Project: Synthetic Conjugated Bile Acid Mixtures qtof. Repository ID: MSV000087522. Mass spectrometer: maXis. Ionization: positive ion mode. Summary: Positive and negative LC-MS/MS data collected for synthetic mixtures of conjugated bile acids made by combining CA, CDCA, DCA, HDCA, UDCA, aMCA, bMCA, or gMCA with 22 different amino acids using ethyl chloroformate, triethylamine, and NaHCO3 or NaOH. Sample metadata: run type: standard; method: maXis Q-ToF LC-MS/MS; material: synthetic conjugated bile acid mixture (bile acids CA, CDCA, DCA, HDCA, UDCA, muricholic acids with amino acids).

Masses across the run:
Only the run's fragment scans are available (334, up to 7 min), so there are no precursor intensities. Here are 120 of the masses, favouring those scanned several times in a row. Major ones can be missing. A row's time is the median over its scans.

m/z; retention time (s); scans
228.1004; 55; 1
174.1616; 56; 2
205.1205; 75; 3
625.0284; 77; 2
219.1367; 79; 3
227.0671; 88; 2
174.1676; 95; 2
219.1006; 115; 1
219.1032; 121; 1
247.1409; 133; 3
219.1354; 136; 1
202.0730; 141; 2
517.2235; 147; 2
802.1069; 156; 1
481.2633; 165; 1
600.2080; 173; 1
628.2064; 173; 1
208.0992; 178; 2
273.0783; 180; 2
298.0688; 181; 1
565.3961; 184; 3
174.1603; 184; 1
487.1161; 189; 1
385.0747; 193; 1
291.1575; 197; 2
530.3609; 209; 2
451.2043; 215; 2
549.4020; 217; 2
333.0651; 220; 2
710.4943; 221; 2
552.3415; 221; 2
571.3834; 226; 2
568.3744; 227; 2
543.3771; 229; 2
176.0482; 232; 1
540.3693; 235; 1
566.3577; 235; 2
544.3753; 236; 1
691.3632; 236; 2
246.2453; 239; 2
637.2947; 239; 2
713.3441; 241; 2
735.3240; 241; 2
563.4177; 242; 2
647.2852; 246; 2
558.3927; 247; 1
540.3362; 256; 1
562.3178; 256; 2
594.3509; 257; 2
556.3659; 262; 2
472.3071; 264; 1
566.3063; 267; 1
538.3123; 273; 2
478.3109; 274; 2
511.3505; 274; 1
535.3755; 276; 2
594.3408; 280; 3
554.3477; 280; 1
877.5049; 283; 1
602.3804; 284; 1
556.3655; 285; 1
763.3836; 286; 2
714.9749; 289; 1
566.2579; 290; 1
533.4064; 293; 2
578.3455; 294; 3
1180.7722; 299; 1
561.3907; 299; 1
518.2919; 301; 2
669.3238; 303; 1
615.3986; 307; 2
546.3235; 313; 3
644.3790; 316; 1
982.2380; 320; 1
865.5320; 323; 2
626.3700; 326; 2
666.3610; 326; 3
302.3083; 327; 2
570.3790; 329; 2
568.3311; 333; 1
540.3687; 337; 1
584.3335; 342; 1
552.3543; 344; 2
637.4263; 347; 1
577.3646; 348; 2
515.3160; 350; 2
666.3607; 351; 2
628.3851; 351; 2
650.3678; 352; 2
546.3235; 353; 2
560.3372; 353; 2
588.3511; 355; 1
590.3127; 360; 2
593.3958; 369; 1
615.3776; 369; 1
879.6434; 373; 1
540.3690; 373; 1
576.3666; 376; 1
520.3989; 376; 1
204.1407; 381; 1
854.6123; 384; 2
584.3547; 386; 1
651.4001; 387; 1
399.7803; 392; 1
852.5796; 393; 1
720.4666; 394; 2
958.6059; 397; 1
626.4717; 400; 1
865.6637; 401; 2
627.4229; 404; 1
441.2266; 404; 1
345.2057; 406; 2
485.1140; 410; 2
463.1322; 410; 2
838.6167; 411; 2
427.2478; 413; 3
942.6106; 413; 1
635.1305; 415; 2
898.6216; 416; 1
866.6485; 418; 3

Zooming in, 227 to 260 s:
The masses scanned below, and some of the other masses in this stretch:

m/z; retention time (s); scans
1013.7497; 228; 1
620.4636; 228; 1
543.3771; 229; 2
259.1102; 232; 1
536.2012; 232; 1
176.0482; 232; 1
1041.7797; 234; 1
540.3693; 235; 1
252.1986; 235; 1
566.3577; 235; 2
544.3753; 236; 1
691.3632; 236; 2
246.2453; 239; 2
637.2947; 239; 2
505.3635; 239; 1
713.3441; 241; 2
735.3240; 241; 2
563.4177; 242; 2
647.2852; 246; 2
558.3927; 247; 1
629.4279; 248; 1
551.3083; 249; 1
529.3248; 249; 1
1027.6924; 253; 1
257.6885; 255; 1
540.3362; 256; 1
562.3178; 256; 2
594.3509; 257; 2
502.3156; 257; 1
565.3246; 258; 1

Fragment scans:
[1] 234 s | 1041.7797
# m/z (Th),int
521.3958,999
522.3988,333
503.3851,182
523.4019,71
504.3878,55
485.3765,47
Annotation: Ion formula probably C60H105N4O10+. This ion alone may not settle the call. Much of the strong signal is not assigned to this ion.

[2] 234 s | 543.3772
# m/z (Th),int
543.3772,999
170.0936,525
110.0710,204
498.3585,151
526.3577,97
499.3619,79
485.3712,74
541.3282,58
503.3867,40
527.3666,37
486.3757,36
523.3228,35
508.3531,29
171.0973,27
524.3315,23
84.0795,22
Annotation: Level 2: Lys-CDCA | C30H52N2O5 | [M+Na]+ | CC(CCC(=O)NC(CCCCN)C(=O)O)C1CCC2C3C(O)CC4CC(O)CCC4(C)C3CCC12C.
Peak assignments:
- 543.3772: C30H52N2NaO5+ (precursor)
- 503.3867: C30H51N2O4+ (loss of HNaO)
- 498.3585: C29H49NNaO4+ (loss of CH3NO)
- 485.3712: C28H50N2NaO3+ (loss of C2H2O2)

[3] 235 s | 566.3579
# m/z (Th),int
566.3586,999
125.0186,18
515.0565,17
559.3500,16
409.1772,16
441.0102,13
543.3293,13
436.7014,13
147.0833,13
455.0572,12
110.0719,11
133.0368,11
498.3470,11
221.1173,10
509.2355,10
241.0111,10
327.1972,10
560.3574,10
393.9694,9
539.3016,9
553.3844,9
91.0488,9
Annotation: The ion is C31H49N3NaO5+. This ion alone may not settle the call.

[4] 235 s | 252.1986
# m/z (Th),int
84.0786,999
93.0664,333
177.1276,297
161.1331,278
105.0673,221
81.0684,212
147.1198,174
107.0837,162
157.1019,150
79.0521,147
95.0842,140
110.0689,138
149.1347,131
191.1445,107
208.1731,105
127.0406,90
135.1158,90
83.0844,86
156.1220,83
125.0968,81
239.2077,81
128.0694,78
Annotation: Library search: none. No confident formula.

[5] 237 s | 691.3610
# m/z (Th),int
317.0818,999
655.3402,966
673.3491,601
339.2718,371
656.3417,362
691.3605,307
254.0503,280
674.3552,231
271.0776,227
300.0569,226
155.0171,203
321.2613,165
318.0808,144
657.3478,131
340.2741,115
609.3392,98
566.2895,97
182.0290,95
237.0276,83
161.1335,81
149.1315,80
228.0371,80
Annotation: Formula only (level 4): C38H45F3N6O3, [M+H]+.
Peak assignments:
- 691.3605: C38H46F3N6O3+ (precursor)
- 673.3491: C38H44F3N6O2+ (loss of H2O)
- 655.3402: C38H42F3N6O+ (loss of 2 H2O)
- 317.0818: C13H10FN6O3+
- 155.0171: C5HF2N4+

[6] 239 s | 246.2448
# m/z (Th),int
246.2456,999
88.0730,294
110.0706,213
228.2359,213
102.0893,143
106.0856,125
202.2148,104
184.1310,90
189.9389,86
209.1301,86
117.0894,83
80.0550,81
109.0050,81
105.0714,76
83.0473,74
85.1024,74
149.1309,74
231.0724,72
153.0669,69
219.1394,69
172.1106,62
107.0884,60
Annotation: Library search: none. No confident formula. Losses from the precursor: H2O to 228.2359. Small ions: 85.1024 C6H13+.

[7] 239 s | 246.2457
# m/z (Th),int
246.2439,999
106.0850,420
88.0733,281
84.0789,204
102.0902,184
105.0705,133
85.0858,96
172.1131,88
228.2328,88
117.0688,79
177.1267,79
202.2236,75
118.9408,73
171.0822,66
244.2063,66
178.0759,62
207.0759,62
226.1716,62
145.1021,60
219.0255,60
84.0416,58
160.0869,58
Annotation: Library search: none. No confident formula.

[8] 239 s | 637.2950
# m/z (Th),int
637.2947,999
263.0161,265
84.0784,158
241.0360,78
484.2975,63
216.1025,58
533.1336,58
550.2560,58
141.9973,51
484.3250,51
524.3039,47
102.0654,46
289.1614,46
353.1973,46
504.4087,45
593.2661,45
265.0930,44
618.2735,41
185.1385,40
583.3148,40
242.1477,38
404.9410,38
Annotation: Likely formula C30H50N2O7S2 ([M+Na]+, ion C30H50N2NaO7S2+). (p = 0.80). Class: Steroids and steroid derivatives. This ion alone may not settle the call.
Peak assignments:
- 637.2947: C30H50N2NaO7S2+ (precursor)
- 550.2560: C28H42N2O5S2+•
- 265.0930: C11H21O3S2+
- 216.1025: C13H14NO2+
- 141.9973: C5H4NO2S+

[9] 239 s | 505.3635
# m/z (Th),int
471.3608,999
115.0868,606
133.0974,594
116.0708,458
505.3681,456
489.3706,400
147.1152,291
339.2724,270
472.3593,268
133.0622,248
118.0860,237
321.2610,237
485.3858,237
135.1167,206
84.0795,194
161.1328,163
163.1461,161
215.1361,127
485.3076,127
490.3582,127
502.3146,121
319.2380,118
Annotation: The ion is C29H49N2O5+.

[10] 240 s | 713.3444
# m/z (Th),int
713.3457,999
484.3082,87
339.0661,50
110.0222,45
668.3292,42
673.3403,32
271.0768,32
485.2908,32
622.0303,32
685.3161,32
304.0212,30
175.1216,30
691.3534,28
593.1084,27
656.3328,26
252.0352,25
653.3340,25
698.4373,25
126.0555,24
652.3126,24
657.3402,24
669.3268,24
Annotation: Comes out with scan 5, and together they fit one molecule, C38H45F3N6O3, as [M+H]+ there and [M+Na]+ here. Without that clue: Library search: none. No confident formula. Losses from the precursor: C2H4 to 685.3161. Small ions: 126.0555 C6H8NO2+.

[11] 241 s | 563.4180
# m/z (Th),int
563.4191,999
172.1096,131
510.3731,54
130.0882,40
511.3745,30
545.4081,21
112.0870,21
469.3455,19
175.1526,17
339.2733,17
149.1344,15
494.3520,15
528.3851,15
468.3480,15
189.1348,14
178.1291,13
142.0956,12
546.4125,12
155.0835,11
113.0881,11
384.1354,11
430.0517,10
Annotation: Likely formula C31H54N4O5 ([M+H]+, ion C31H55N4O5+). (p = 0.76). Class: Steroids and steroid derivatives.
Peak assignments:
- 563.4191: C31H55N4O5+ (precursor)
- 545.4081: C31H53N4O4+ (loss of H2O)
- 510.3731: C31H48N3O3+ (loss of 2 H2O + NH3)
- 494.3520: C31H46N2O3+•
- 469.3455: C29H45N2O3+
- 468.3480: C30H46NO3+
- 189.1348: C7H17N4O2+
- 172.1096: C7H14N3O2+
- 112.0870: C5H10N3+
Structure candidates for C31H54N4O5 [M+H]+, most likely first:
- CC(CCC(=O)NC(CCCCNC(=N)N)C(=O)O)C1CCC2C3C(O)CC4CC(O)CCC4(C)C3CCC12C (in silico): 0.06
- CC(CCC(=O)NC(CCCCNC(=N)N)C(=O)O)C1CCC2C3CCC4CC(O)CCC4(C)C3CC(O)C12C (in silico): 0.05
- COC(=O)C(CCCNC(=N)N)NC(=O)CCC(C)C1CCC2C3C(O)CC4CC(O)CCC4(C)C3CCC12C (in silico): 0.03
- other: 0.86

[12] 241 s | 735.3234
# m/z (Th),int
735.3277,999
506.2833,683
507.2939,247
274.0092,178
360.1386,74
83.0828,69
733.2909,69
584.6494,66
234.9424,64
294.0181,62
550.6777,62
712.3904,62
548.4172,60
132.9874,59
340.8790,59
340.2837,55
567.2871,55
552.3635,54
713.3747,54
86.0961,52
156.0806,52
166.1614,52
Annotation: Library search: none. No confident formula. Small ions: 156.0806 C11H10N+, 86.0961 C5H12N+.

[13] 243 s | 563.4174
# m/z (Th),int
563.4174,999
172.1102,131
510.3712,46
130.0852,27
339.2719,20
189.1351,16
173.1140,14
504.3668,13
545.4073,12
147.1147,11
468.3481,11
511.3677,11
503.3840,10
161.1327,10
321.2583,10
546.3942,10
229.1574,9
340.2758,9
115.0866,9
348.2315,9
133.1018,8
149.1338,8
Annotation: Likely formula C31H54N4O5 ([M+H]+, ion C31H55N4O5+). (p = 0.93). Class: Steroids and steroid derivatives.
Peak assignments:
- 563.4174: C31H55N4O5+ (precursor)
- 546.3942: C31H52N3O5+ (loss of NH3)
- 545.4073: C31H53N4O4+ (loss of H2O)
- 511.3677: C30H47N4O3+
- 510.3712: C31H48N3O3+ (loss of 2 H2O + NH3)
- 503.3840: C30H51N2O4+ (loss of CH4N2O)
- 468.3481: C30H46NO3+
- 189.1351: C7H17N4O2+
- 161.1327: C12H17+
- 149.1338: C11H17+
- 133.1018: C10H13+
- 115.0866: C5H11N2O+
Structure candidates for C31H54N4O5 [M+H]+, most likely first:
- CC(CCC(=O)NC(CCCCNC(=N)N)C(=O)O)C1CCC2C3CC(O)C4CC(O)CCC4(C)C3CCC12C (in silico): 0.07
- CC(CCC(=O)NC(CCCCNC(=N)N)C(=O)O)C1CCC2C3C(O)CC4CC(O)CCC4(C)C3CCC12C (in silico): 0.06
- COC(=O)C(CCCNC(=N)N)NC(=O)CCC(C)C1CCC2C3C(O)CC4CC(O)CCC4(C)C3CCC12C (in silico): 0.03
- other: 0.84

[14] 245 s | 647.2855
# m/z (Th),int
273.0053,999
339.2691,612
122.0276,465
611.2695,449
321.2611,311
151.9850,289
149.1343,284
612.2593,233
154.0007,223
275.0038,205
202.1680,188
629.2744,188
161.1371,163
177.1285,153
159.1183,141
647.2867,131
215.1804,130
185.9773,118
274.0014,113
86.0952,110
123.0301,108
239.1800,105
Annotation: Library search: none. No confident formula. Small ions: 159.1183 C12H15+.

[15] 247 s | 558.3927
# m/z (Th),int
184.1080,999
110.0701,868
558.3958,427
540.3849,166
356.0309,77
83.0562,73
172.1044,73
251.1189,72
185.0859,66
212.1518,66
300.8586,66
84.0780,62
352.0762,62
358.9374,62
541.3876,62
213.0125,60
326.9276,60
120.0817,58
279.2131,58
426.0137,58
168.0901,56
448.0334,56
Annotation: Ion formula probably C32H52N3O5+. This scan alone may not settle the call.

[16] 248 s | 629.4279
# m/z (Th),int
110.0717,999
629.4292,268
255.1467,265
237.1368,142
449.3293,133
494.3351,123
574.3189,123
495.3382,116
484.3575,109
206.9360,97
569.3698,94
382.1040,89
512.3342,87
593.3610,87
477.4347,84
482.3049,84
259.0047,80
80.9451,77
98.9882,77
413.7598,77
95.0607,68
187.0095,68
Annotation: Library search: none. No confident formula. Small ions: 110.0717 C5H8N3+, 95.0607 C5H7N2+. Possible markers: 110.0717 (histidine immonium).

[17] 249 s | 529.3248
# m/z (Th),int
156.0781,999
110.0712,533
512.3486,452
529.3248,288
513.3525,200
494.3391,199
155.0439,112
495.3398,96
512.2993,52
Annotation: [M+Na]+ of C28H46N2O6; a weak lead is Asn-UDCA, CC(CCC(=O)NC(CC(N)=O)C(=O)O)C1CCC2C3C(O)CC4CC(O)CCC4(C)C3CCC12C or something close to it. (p = 0.66).
Peak assignments:
- 529.3248: C28H46N2NaO6+ (precursor)
- 512.2993: C28H43NNaO6+ (loss of NH3)
- 156.0781: C9H11NNa+
- 155.0439: C4H8N2NaO3+
Structure candidates for C28H46N2O6 [M+Na]+, most likely first:
- Asn-UDCA, CC(CCC(=O)NC(CC(N)=O)C(=O)O)C1CCC2C3C(O)CC4CC(O)CCC4(C)C3CCC12C: 0.15
- other: 0.85

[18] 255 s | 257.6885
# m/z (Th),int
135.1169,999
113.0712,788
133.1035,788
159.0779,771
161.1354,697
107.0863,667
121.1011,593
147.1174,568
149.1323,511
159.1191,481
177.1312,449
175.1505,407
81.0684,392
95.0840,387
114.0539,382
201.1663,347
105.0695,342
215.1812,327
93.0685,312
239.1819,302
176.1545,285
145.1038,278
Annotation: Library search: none. No confident formula.

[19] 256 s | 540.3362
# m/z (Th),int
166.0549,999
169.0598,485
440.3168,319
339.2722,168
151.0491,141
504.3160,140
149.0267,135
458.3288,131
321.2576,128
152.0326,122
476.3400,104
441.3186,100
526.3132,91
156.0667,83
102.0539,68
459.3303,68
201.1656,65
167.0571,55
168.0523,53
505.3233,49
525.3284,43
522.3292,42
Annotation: Likely formula C29H49NO6S ([M+H]+, ion C29H50NO6S+). (p = 0.89).
Peak assignments:
- 522.3292: C29H48NO5S+ (loss of H2O)
- 504.3160: C29H46NO4S+ (loss of 2 H2O)
- 458.3288: C28H44NO4+
- 440.3168: C28H42NO3+
- 201.1656: C15H21+
- 166.0549: C5H12NO3S+
- 156.0667: C7H10NO3+
- 149.0267: C5H9O3S+

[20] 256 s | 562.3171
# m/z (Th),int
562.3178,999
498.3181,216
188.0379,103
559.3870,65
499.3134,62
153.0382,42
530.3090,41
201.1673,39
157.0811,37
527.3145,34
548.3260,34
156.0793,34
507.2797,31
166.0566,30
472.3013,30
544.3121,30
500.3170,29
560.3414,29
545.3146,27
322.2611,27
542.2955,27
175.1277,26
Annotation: Comes out with scan 19, and together they fit one molecule, C29H49NO6S, as [M+H]+ there and [M+Na]+ here. The ion is then C29H49NNaO6S+.

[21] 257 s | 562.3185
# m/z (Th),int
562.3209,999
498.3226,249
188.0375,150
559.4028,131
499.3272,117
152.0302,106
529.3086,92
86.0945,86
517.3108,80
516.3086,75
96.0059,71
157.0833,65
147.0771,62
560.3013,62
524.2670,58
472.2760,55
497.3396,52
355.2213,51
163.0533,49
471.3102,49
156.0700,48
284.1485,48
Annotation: Elutes with scan 19, and together they fit one molecule, C29H49NO6S, as [M+H]+ there and [M+Na]+ here. That would make the ion C29H49NNaO6S+.

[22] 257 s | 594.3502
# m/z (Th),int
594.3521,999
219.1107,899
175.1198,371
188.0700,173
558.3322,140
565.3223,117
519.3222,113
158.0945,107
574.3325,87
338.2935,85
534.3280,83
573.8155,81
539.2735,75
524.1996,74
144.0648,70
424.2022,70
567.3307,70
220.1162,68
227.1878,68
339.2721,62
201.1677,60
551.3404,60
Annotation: Ion formula probably C29H48N5O8+. (p = 0.58).
Peak assignments:
- 594.3521: C29H48N5O8+ (precursor)
- 558.3322: C29H44N5O6+ (loss of 2 H2O)
- 519.3222: C27H43N4O6+ (loss of C2H5NO2)
- 338.2935: C18H36N5O+
- 227.1878: C11H23N4O+
- 188.0700: C9H8N4O+•
- 175.1198: C6H15N4O2+

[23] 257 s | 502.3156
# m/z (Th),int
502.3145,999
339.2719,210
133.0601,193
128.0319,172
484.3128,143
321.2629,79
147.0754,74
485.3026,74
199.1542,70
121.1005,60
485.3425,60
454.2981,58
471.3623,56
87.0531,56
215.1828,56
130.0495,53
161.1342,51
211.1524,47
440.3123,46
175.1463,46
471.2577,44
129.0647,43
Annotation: Ion formula probably C27H45NNaO6+.

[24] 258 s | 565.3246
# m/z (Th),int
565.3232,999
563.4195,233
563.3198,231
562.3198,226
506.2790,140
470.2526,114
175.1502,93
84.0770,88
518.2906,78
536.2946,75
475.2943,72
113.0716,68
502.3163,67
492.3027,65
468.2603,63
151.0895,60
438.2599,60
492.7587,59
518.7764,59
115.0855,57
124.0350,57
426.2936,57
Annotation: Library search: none. No confident formula. Small ions: 113.0716 C5H9N2O+.

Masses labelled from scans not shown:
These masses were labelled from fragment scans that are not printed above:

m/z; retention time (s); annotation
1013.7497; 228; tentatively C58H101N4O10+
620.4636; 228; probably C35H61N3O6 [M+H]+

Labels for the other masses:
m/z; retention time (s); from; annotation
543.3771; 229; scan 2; putatively Lys-CDCA, C30H52N2O5 [M+Na]+
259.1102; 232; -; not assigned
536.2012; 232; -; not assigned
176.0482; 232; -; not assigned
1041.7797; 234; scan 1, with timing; probably [2M+H]+ of the molecule that gives 543.3771 (putatively Lys-CDCA)
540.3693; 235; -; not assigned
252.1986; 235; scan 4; not assigned
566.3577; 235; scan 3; probably C31H49N3NaO5+
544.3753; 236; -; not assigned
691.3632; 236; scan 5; probably C38H45F3N6O3 [M+H]+
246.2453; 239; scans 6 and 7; not assigned
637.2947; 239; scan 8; probably C30H50N2O7S2 [M+Na]+
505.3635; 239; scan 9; probably C29H49N2O5+
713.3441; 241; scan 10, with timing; probably [M+Na]+ of the molecule that gives 691.3632 (C38H45F3N6O3)
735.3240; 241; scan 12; not assigned
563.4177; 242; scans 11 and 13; probably C31H54N4O5 [M+H]+
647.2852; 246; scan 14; not assigned
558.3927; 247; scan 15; tentatively C32H52N3O5+
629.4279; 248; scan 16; not assigned
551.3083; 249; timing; probably [M+2Na-H]+ of the molecule that gives 529.3248 (tentatively Asn-UDCA or an isomer)
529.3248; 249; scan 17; tentatively Asn-UDCA or an isomer, C28H46N2O6 [M+Na]+
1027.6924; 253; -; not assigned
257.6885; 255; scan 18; not assigned
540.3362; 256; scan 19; probably C29H49NO6S [M+H]+
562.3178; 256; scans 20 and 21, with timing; probably [M+Na]+ of the molecule that gives 540.3362 (C29H49NO6S)
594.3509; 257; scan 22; tentatively C29H48N5O8+
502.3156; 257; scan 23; tentatively C27H45NNaO6+
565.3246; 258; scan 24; not assigned

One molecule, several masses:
- At 229 s, 2 masses probably come from one molecule, putatively Lys-CDCA (C30H52N2O5): 543.3771 [M+Na]+ and 1041.7797 [2M+H]+.
- At 236 s, 2 masses probably come from one molecule, C38H45F3N6O3: 691.3632 [M+H]+ and 713.3441 [M+Na]+.
- At 249 s, 2 masses probably come from one molecule, tentatively Asn-UDCA or an isomer (C28H46N2O6): 529.3248 [M+Na]+ and 551.3083 [M+2Na-H]+.
- At 256 s, 2 masses probably come from one molecule, C29H49NO6S: 540.3362 [M+H]+ and 562.3178 [M+Na]+.